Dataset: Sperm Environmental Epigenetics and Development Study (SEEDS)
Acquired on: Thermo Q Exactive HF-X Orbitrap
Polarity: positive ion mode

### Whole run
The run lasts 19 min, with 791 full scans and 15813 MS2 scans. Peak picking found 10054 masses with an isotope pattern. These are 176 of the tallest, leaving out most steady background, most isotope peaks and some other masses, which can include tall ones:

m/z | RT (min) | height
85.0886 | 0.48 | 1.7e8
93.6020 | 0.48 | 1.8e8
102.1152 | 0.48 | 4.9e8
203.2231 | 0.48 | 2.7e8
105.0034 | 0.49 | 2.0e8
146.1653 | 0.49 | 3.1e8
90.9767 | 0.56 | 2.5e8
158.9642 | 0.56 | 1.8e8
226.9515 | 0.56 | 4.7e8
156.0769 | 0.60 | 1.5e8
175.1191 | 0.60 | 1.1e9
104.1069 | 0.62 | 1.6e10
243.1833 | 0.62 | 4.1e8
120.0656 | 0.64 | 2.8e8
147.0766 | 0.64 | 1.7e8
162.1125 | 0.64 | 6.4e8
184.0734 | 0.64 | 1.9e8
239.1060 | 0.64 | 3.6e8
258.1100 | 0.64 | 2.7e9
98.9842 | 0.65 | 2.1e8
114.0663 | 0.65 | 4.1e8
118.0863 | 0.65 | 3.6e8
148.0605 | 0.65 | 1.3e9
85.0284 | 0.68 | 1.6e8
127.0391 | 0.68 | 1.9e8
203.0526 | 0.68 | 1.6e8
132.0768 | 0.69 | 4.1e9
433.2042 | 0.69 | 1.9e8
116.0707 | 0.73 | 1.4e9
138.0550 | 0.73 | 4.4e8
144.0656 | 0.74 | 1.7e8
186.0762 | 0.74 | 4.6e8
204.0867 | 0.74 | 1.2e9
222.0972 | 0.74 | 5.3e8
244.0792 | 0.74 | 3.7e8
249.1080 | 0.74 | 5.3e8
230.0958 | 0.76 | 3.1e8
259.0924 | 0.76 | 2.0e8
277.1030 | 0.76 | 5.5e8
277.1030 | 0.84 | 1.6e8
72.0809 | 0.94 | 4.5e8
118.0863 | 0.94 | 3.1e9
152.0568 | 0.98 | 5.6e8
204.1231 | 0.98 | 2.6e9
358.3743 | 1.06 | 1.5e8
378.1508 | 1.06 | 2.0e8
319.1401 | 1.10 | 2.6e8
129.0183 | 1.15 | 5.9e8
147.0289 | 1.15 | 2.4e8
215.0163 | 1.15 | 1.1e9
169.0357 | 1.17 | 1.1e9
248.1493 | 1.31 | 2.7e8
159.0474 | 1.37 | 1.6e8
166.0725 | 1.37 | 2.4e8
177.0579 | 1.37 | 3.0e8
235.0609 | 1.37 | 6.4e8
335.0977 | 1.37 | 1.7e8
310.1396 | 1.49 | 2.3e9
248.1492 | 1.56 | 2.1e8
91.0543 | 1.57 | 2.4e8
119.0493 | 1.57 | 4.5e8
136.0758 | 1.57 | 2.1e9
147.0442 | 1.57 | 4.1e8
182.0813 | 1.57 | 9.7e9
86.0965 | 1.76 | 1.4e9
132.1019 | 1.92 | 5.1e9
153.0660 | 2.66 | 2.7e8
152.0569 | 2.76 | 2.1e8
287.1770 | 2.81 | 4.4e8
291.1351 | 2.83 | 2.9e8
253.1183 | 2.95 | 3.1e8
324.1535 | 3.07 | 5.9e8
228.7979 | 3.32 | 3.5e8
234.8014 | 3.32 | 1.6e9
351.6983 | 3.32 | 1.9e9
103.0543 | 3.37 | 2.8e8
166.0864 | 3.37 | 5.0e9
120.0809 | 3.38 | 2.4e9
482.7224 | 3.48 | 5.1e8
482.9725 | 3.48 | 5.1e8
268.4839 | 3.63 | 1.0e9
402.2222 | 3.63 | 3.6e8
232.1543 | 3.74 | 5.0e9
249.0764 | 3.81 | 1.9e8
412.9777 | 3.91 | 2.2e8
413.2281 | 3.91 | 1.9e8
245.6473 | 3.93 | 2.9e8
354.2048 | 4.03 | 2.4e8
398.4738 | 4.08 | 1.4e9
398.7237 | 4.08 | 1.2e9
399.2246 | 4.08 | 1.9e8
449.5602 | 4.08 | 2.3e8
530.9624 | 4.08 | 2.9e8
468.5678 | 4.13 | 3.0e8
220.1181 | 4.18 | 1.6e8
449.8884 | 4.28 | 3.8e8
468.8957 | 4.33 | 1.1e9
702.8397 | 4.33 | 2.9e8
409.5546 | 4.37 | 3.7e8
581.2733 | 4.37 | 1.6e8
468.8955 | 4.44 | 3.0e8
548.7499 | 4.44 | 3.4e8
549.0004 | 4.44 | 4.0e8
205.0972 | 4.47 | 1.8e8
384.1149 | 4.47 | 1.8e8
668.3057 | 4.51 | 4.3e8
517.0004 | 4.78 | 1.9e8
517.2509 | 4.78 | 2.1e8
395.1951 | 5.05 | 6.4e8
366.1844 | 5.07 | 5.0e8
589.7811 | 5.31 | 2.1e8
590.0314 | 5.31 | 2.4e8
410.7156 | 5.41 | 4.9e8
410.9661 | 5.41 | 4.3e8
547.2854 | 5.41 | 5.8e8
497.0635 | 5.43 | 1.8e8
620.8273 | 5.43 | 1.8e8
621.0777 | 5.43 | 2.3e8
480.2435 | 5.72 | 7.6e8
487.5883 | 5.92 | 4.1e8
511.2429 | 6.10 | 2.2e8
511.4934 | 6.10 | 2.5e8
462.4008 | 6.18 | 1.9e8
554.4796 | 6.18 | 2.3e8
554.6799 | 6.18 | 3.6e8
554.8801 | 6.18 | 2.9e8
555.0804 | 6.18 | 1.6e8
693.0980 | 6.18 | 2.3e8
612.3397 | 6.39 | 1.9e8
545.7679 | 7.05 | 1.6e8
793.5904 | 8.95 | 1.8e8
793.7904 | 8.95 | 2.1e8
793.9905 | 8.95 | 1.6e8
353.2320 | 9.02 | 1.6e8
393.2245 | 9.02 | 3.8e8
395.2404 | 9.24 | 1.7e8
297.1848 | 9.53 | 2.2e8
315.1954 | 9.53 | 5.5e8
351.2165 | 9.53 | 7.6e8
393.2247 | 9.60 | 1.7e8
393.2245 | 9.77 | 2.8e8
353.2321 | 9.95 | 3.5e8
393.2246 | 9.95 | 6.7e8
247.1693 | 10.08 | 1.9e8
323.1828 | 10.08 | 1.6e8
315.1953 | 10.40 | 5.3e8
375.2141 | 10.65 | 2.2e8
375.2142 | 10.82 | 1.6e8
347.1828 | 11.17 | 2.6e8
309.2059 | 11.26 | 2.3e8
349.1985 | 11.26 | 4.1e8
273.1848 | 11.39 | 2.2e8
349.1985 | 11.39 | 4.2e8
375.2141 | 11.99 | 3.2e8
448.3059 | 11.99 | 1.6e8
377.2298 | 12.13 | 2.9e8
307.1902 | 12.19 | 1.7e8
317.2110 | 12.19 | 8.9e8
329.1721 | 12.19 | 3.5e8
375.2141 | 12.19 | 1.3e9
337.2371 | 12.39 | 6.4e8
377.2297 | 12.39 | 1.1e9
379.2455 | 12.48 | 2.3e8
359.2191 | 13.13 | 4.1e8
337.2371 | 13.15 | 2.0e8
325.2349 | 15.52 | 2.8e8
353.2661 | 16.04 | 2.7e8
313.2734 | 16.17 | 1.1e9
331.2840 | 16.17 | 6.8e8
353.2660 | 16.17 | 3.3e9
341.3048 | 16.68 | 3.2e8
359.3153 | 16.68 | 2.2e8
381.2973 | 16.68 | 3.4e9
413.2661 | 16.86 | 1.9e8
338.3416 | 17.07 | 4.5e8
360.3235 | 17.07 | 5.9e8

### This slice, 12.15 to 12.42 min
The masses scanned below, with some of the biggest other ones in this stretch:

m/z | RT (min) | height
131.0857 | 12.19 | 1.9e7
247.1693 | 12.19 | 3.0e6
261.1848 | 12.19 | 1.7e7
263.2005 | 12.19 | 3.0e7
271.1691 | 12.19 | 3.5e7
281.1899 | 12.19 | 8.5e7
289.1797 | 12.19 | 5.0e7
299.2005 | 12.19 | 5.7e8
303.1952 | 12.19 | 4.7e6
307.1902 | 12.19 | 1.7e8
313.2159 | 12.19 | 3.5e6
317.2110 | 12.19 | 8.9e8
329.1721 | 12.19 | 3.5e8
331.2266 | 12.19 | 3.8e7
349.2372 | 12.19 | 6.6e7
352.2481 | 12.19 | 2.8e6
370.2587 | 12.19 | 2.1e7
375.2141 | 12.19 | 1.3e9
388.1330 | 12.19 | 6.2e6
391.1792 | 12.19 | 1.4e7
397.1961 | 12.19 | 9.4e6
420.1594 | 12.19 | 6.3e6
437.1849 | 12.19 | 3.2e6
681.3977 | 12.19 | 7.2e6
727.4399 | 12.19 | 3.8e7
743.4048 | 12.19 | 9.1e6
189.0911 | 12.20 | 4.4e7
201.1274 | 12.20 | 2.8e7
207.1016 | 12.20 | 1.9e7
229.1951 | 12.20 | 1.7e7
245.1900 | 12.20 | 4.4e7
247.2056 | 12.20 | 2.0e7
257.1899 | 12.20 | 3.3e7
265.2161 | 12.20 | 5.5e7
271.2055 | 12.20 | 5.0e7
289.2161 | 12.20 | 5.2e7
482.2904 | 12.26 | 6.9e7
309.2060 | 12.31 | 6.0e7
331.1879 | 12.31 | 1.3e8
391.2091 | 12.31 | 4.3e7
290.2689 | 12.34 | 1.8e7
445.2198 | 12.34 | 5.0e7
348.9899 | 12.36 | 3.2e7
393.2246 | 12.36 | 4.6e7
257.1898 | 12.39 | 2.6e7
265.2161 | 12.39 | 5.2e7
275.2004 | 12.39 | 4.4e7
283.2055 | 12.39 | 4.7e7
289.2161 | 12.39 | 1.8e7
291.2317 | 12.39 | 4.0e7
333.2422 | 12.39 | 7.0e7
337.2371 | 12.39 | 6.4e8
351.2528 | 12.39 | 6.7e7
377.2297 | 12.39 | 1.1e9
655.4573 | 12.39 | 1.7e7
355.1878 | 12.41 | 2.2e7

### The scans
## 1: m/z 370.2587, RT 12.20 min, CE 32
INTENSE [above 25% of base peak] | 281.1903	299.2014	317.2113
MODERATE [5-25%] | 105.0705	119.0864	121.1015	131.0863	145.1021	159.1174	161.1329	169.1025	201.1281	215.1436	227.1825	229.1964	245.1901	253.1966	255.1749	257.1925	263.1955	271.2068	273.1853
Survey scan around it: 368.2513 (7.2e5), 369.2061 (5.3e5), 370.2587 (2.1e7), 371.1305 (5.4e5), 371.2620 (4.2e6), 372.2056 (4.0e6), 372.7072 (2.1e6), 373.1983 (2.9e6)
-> Likely Prostaglandin E2, CCCCCC(O)C=CC1C(O)CC(=O)C1CC=CCCCC(=O)O or a close isomer (C20H32O5, [M+NH4]+).
Peak assignments: 317.2113: C20H29O3+ loss of 2 H2O + NH3; 299.2014: C20H27O2+; 281.1903: C20H25O+; 273.1853: C18H25O2+; 271.2068: C19H27O+; 255.1749: C18H23O+; 245.1901: C17H25O+; 201.1281: C14H17O+; 161.1329: C12H17+; 159.1174: C12H15+; 145.1021: C11H13+; 131.0863: C10H11+; 121.1015: C9H13+; 119.0864: C9H11+; 105.0705: C8H9+
Structure candidates for C20H32O5 [M+NH4]+, most likely first: Prostaglandin E2, CCCCCC(O)C=CC1C(O)CC(=O)C1CC=CCCCC(=O)O 0.49; CCCCCC=CCC1C(=O)CC(O)C1C=CC(O)CCCC(=O)O 0.09; not listed 0.42

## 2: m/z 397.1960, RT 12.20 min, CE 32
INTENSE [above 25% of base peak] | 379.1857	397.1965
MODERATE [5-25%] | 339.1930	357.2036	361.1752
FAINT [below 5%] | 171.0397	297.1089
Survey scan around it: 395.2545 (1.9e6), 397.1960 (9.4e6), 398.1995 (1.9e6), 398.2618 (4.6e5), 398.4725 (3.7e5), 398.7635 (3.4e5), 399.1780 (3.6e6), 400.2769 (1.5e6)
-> Appears at about the same time as scan 1, and together they fit one molecule, C20H32O5, as [M+NH4]+ there and [M+2Na-H]+ here. Without that clue: Losses from the precursor: H2O to 379.1857, 2 H2O to 361.1752. Formula: undetermined. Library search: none.

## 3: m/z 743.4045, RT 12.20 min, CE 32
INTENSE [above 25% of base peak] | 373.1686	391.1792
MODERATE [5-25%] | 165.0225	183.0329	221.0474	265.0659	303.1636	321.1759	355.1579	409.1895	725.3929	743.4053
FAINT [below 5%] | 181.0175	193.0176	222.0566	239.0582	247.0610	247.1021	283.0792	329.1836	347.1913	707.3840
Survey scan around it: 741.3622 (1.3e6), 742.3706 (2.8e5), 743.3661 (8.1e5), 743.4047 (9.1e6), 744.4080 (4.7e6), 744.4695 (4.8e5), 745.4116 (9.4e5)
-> Formula: undetermined. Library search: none.

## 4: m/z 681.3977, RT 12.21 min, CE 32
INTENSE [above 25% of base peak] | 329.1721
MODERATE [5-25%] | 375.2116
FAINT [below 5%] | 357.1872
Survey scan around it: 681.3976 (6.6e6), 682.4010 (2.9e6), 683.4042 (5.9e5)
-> Best ion formula, uncertain: C38H58NaO9+.
Peak assignments: 329.1721: C18H26NaO4+

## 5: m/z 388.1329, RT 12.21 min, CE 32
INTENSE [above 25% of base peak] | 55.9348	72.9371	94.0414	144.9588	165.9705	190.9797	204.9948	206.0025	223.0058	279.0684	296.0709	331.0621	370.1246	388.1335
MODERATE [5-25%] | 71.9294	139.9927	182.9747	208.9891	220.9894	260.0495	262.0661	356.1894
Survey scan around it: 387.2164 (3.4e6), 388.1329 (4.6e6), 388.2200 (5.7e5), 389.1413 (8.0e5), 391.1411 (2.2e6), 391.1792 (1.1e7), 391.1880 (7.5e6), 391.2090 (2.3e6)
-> Likely iron adduct ion: FeC17H31NO3Cl+.

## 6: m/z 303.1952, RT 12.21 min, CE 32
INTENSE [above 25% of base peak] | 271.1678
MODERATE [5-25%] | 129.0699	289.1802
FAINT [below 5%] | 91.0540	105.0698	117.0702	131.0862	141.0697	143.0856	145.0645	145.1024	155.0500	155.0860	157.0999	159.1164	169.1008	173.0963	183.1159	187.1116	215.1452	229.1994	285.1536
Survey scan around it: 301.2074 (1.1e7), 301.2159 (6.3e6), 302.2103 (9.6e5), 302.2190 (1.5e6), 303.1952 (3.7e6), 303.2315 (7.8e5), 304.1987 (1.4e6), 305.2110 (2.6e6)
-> Best ion formula, uncertain: C19H27O3+.

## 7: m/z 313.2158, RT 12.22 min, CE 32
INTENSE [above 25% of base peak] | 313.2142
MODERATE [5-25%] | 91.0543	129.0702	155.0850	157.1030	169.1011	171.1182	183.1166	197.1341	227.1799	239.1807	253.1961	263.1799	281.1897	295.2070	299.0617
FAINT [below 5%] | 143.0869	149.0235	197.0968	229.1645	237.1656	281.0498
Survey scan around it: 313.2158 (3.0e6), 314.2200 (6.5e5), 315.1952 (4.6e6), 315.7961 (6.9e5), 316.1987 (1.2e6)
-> Losses from the precursor: CH4O to 281.1897. Small ions: 169.1011 C13H13+, 129.0702 C10H9+, 91.0543 C7H7+. Often a marker: 91.0543 (benzyl or tropylium); isomers are possible. Formula: undetermined. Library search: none.

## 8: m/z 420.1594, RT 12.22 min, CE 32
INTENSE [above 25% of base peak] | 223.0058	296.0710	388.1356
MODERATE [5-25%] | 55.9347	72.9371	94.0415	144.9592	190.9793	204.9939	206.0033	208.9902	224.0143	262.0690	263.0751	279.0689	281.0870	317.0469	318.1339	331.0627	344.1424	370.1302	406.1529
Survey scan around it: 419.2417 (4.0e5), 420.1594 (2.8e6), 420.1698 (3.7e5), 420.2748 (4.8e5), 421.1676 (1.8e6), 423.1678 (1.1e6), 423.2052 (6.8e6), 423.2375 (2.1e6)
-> Likely iron adduct ion: FeC18H35NO4Cl+.

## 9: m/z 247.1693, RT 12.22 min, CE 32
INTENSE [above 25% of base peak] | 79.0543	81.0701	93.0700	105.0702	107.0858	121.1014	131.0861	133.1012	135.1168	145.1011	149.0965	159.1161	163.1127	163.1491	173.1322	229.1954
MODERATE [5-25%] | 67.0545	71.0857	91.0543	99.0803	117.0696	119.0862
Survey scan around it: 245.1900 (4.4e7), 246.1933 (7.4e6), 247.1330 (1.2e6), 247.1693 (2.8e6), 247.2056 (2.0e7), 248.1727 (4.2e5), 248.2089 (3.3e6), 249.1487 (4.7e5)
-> Composition C16H23O2+; not identified further. The spectrum may be mixed.
Peak assignments: 173.1322: C13H17+ loss of C3H6O2; 163.1491: C12H19+ loss of C4H4O2; 163.1127: C11H15O+ loss of C5H8O; 159.1161: C12H15+ loss of C4H8O2; 149.0965: C10H13O+ loss of C6H10O; 145.1011: C11H13+; 135.1168: C10H15+; 133.1012: C10H13+; 131.0861: C10H11+; 121.1014: C9H13+; 119.0862: C9H11+; 117.0696: C9H9+; 107.0858: C8H11+; 105.0702: C8H9+; 99.0803: C6H11O+; 93.0700: C7H9+; 91.0543: C7H7+; 81.0701: C6H9+; 79.0543: C6H7+; 71.0857: C5H11+; 67.0545: C5H7+

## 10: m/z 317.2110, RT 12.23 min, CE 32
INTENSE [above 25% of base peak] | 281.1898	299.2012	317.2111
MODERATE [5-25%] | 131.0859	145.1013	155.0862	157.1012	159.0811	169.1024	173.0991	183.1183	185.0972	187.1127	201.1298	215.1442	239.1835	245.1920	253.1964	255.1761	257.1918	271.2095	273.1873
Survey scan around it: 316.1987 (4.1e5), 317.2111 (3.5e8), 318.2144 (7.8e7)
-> Comes out with scan 1, and the two masses fit one molecule, C20H32O5, as [M+NH4]+ there and [M+H-2H2O]+ here. The ion is then C20H29O3+.
Peak assignments: 317.2111: C20H29O3+ (precursor); 299.2012: C20H27O2+ loss of H2O; 281.1898: C20H25O+ loss of 2 H2O; 253.1964: C19H25+ loss of CH2O2 + H2O; 215.1442: C15H19O+; 187.1127: C13H15O+; 185.0972: C13H13O+; 159.0811: C11H11O+; 157.1012: C12H13+; 155.0862: C12H11+; 145.1013: C11H13+; 131.0859: C10H11+

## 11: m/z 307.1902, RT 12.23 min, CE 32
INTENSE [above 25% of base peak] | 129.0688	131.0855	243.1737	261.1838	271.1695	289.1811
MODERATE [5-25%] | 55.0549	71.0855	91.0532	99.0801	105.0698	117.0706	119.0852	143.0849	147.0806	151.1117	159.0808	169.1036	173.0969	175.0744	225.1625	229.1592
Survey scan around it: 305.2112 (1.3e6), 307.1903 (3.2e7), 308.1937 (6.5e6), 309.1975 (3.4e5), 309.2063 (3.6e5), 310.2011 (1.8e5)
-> Composition C18H27O4+; not identified further.
Peak assignments: 289.1811: C18H25O3+ loss of H2O; 271.1695: C18H23O2+ loss of 2 H2O; 243.1737: C17H23O+ loss of CH2O2 + H2O; 229.1592: C16H21O+ loss of C2H6O3; 173.0969: C12H13O+; 159.0808: C11H11O+; 151.1117: C10H15O+; 147.0806: C10H11O+; 143.0849: C11H11+; 131.0855: C10H11+; 119.0852: C9H11+; 117.0706: C9H9+; 105.0698: C8H9+; 99.0801: C6H11O+; 71.0855: C5H11+; 55.0549: C4H7+
Structure candidates for C18H28O5 [M+H-H2O]+, most likely first: CCCCCC(=O)CCC1C(=O)CC(O)C1CC=CCC(=O)O 0.14; not listed 0.86

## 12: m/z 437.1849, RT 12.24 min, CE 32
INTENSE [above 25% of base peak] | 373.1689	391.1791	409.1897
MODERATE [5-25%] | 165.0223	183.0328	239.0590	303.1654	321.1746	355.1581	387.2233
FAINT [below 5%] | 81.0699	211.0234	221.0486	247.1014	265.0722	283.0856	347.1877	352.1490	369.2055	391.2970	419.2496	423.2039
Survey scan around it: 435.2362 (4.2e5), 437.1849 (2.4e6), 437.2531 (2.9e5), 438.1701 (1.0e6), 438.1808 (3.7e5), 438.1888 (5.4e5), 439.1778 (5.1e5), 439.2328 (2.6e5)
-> Losses from the precursor: CO to 409.1897, CH2O2 to 391.1791, CH2O2 + H2O to 373.1689. Tentative formulas, best first: C20H29N4O5S+, score 0.12. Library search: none.

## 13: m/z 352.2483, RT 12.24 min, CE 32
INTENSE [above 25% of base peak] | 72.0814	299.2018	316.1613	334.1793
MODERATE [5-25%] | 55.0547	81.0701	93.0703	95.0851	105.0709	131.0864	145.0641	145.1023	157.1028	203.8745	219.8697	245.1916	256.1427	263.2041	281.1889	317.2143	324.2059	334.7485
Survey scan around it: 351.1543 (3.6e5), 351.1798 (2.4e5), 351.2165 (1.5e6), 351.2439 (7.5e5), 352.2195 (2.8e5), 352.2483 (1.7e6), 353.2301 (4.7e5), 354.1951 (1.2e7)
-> Best ion formula, uncertain: C20H34NO4+.

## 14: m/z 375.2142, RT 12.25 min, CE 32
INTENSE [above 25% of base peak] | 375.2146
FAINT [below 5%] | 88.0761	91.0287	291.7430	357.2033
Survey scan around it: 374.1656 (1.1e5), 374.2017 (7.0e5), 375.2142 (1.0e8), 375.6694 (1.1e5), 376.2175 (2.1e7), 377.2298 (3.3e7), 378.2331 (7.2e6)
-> Appears at about the same time as scan 1, and the two masses fit one molecule, C20H32O5, as [M+NH4]+ there and [M+Na]+ here. The ion is then C20H32NaO5+.

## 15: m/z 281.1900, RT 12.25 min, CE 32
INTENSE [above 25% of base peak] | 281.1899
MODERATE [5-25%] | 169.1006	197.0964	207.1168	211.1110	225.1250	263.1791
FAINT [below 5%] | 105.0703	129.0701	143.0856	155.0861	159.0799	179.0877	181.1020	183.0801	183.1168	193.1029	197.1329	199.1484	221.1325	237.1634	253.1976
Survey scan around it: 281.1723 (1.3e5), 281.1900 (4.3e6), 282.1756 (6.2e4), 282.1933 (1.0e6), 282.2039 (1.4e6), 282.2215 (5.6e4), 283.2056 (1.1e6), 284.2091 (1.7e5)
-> Composition C20H25O+; not identified further.
Peak assignments: 281.1899: C20H25O+ (precursor); 263.1791: C20H23+ loss of H2O; 237.1634: C18H21+ loss of C2H4O; 221.1325: C17H17+ loss of C3H8O; 207.1168: C16H15+ loss of C4H10O; 199.1484: C15H19+ loss of C5H6O; 197.1329: C15H17+ loss of C5H8O; 197.0964: C14H13O+ loss of C6H12; 183.1168: C14H15+ loss of C6H10O; 183.0801: C13H11O+ loss of C7H14; 181.1020: C14H13+; 169.1006: C13H13+; 159.0799: C11H11O+; 155.0861: C12H11+; 143.0856: C11H11+; 129.0701: C10H9+; 105.0703: C8H9+

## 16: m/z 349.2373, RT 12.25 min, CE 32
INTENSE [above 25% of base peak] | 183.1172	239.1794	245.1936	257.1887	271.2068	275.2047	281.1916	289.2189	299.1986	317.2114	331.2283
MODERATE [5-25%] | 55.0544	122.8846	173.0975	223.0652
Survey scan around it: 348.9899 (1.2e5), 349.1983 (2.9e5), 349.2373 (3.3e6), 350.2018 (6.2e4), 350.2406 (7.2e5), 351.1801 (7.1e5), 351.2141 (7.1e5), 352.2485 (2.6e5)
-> Composition C21H33O4+; not identified further. Another ion of the same compound would help confirm this.

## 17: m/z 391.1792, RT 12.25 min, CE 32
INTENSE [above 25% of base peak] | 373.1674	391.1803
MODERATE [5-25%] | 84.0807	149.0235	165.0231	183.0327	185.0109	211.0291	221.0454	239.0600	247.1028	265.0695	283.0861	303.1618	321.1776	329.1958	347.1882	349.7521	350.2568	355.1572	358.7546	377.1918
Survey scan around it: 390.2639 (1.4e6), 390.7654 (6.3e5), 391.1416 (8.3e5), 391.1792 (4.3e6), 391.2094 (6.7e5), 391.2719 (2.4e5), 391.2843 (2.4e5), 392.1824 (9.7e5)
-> Likely metal adduct ion.

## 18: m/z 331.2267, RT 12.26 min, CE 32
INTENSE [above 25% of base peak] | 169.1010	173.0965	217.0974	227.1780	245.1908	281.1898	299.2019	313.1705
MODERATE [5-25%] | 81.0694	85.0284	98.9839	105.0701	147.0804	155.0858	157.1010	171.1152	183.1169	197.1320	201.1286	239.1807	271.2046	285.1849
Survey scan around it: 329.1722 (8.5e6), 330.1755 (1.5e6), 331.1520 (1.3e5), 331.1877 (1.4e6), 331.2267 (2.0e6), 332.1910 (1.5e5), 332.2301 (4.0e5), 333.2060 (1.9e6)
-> Composition C21H31O3+; not identified further.
Peak assignments: 299.2019: C20H27O2+ loss of CH4O; 285.1849: C19H25O2+ loss of C2H6O; 281.1898: C20H25O+; 245.1908: C17H25O+ loss of C4H6O2; 201.1286: C14H17O+; 197.1320: C15H17+; 183.1169: C14H15+; 173.0965: C12H13O+; 169.1010: C13H13+; 157.1010: C12H13+; 155.0858: C12H11+; 147.0804: C10H11O+; 105.0701: C8H9+; 85.0284: C4H5O2+; 81.0694: C6H9+
Structure candidates for C21H32O4 [M+H-H2O]+, most likely first: Prostaglandin A2 methyl ester, CCCCCC(O)C=CC1C=CC(=O)C1CC=CCCCC(=O)OC 0.13; CCCCCCC=CC1C=CC(=O)C1CC(O)=CCCCC(=O)OC 0.05; not listed 0.82

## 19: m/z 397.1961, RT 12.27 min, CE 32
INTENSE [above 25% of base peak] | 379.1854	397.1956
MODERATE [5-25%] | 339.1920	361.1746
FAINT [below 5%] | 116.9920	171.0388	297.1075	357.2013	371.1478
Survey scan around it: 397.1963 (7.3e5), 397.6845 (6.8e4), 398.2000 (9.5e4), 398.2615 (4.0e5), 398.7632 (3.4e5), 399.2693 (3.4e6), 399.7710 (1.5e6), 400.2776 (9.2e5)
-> Appears at about the same time as scan 1, and together they fit one molecule, C20H32O5, as [M+NH4]+ there and [M+2Na-H]+ here. Going by this scan only: Losses from the precursor: H2O to 379.1854, 2 H2O to 361.1746. Formula: undetermined. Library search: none.

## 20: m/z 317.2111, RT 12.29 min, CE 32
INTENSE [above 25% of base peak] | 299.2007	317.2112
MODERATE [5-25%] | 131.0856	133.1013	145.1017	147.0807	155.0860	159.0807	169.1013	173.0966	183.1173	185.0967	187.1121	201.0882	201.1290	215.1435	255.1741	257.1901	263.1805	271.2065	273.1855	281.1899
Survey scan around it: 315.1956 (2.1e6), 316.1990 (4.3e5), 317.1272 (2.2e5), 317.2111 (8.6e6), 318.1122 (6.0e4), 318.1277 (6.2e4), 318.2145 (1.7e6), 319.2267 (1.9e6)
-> Appears at about the same time as scan 1, and the two masses fit one molecule, C20H32O5, as [M+NH4]+ there and [M+H-2H2O]+ here. That would make the ion C20H29O3+.
Peak assignments: 317.2112: C20H29O3+ (precursor); 299.2007: C20H27O2+ loss of H2O; 281.1899: C20H25O+ loss of 2 H2O; 273.1855: C18H25O2+ loss of C2H4O; 271.2065: C19H27O+ loss of CH2O2; 263.1805: C20H23+ loss of 3 H2O; 257.1901: C18H25O+ loss of C2H4O2; 255.1741: C18H23O+ loss of C2H6O2; 215.1435: C15H19O+; 187.1121: C13H15O+; 185.0967: C13H13O+; 183.1173: C14H15+; 173.0966: C12H13O+; 169.1013: C13H13+; 159.0807: C11H11O+; 155.0860: C12H11+; 147.0807: C10H11O+; 145.1017: C11H13+; 133.1013: C10H13+; 131.0856: C10H11+

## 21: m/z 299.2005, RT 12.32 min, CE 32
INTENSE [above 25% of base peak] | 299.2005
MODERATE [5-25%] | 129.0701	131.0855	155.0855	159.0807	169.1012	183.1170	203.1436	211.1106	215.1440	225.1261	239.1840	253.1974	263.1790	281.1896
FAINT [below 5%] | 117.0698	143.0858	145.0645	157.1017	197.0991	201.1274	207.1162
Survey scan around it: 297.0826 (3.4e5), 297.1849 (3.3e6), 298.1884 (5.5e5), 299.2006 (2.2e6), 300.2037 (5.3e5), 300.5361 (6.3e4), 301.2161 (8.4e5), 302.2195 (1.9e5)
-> Composition C20H27O2+; not identified further. May be an in-source fragment.
Peak assignments: 299.2005: C20H27O2+ (precursor); 281.1896: C20H25O+ loss of H2O; 263.1790: C20H23+ loss of 2 H2O; 215.1440: C15H19O+ loss of C5H8O; 203.1436: C14H19O+ loss of C6H8O; 201.1274: C14H17O+ loss of C6H10O; 183.1170: C14H15+; 169.1012: C13H13+; 159.0807: C11H11O+; 157.1017: C12H13+; 155.0855: C12H11+; 145.0645: C10H9O+; 143.0858: C11H11+; 131.0855: C10H11+; 129.0701: C10H9+; 117.0698: C9H9+

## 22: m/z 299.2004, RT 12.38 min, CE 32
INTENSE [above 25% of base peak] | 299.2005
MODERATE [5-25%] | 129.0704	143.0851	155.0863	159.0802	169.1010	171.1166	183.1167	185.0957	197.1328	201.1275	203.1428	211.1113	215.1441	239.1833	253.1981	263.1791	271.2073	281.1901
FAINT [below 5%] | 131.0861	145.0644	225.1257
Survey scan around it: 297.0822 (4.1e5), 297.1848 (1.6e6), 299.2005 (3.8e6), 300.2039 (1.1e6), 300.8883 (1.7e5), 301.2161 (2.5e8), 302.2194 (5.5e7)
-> Composition C20H27O2+; not identified further.
Peak assignments: 299.2005: C20H27O2+ (precursor); 281.1901: C20H25O+ loss of H2O; 263.1791: C20H23+ loss of 2 H2O; 215.1441: C15H19O+ loss of C5H8O; 211.1113: C15H15O+ loss of C5H12O; 203.1428: C14H19O+ loss of C6H8O; 201.1275: C14H17O+ loss of C6H10O; 197.1328: C15H17+; 185.0957: C13H13O+; 183.1167: C14H15+; 171.1166: C13H15+; 169.1010: C13H13+; 159.0802: C11H11O+; 155.0863: C12H11+; 145.0644: C10H9O+; 143.0851: C11H11+; 131.0861: C10H11+; 129.0704: C10H9+
Structure candidates for C20H30O4 [M+H-2H2O]+, most likely first: Prostaglandin J2, CCCCCC(O)C=CC1C(=O)C=CC1CC=CCCCC(=O)O 0.12; not listed 0.88

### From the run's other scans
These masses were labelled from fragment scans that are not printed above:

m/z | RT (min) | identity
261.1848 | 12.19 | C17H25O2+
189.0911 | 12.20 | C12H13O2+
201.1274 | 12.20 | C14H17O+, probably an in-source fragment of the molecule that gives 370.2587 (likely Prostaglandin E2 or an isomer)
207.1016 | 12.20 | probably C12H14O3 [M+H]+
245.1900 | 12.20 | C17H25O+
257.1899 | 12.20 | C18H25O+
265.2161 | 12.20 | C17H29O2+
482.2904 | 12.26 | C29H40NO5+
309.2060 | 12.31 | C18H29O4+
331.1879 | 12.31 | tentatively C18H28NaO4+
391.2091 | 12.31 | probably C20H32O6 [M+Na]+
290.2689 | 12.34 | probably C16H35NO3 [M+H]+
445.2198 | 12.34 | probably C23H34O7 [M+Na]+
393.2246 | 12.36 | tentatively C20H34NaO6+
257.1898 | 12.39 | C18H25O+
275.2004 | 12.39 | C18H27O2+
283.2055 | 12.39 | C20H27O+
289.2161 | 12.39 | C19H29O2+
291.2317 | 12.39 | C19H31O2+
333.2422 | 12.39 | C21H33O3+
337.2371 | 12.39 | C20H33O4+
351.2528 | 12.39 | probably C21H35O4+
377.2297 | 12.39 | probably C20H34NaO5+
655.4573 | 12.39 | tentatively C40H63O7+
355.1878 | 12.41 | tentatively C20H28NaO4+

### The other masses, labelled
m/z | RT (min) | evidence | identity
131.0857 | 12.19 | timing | probably an in-source fragment of the molecule that gives 370.2587 (likely Prostaglandin E2 or an isomer)
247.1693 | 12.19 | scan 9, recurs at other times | C16H23O2+ (the spectrum may be mixed) (perhaps background, or a peak's tail)
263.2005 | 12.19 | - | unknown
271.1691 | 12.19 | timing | probably [M+H-2H2O]+ of the molecule that gives 307.1902 (C18H26O4)
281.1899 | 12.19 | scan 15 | C20H25O+
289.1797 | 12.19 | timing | probably [M+H-H2O]+ of the molecule that gives 307.1902 (C18H26O4)
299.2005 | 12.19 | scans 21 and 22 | C20H27O2+
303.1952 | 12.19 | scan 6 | tentatively C19H27O3+
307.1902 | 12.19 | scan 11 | C18H27O4+, which with 329.1721, 289.1797 and 271.1691 fits [M+H]+ of C18H26O4
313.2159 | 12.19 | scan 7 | unknown
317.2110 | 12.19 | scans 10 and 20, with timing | probably [M+H-2H2O]+ of the molecule that gives 370.2587 (likely Prostaglandin E2 or an isomer)
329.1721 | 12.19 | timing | probably [M+Na]+ of the molecule that gives 307.1902 (C18H26O4)
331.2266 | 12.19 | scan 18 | C21H31O3+
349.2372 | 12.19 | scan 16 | probably C21H33O4+
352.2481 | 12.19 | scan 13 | tentatively C20H34NO4+
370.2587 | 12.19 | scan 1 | likely Prostaglandin E2 or an isomer, C20H32O5 [M+NH4]+
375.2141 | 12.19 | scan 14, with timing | probably [M+Na]+ of the molecule that gives 370.2587 (likely Prostaglandin E2 or an isomer)
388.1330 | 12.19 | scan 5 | probably an iron adduct ion
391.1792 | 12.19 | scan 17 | probably a metal adduct ion
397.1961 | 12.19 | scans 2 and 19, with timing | probably [M+2Na-H]+ of the molecule that gives 370.2587 (likely Prostaglandin E2 or an isomer)
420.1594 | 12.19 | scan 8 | probably an iron adduct ion
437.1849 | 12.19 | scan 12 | unknown
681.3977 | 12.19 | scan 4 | tentatively C38H58NaO9+
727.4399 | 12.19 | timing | probably [2M+Na]+ of the molecule that gives 370.2587 (likely Prostaglandin E2 or an isomer)
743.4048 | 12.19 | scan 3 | unknown
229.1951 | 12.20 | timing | probably [M+H-2H2O]+ of the molecule that gives 265.2161 (C17H28O2)
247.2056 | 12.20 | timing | probably [M+H-H2O]+ of the molecule that gives 265.2161 (C17H28O2)
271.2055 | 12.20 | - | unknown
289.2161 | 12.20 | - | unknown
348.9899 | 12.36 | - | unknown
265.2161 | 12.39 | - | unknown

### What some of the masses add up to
- At 12.19 min, 7 masses probably come from one molecule, likely Prostaglandin E2 or an isomer (C20H32O5): 370.2587 [M+NH4]+, 375.2141 [M+Na]+, 317.2110 [M+H-2H2O]+, 397.1961 [M+2Na-H]+, 727.4399 [2M+Na]+, 131.0857 fragment and 201.1274 fragment.
- At 12.19 min, 4 masses probably come from one molecule, C18H26O4: 307.1902 [M+H]+, 329.1721 [M+Na]+, 289.1797 [M+H-H2O]+ and 271.1691 [M+H-2H2O]+.
- At 12.20 min, 3 masses probably come from one molecule, C17H28O2: 265.2161 [M+H]+, 247.2056 [M+H-H2O]+ and 229.1951 [M+H-2H2O]+.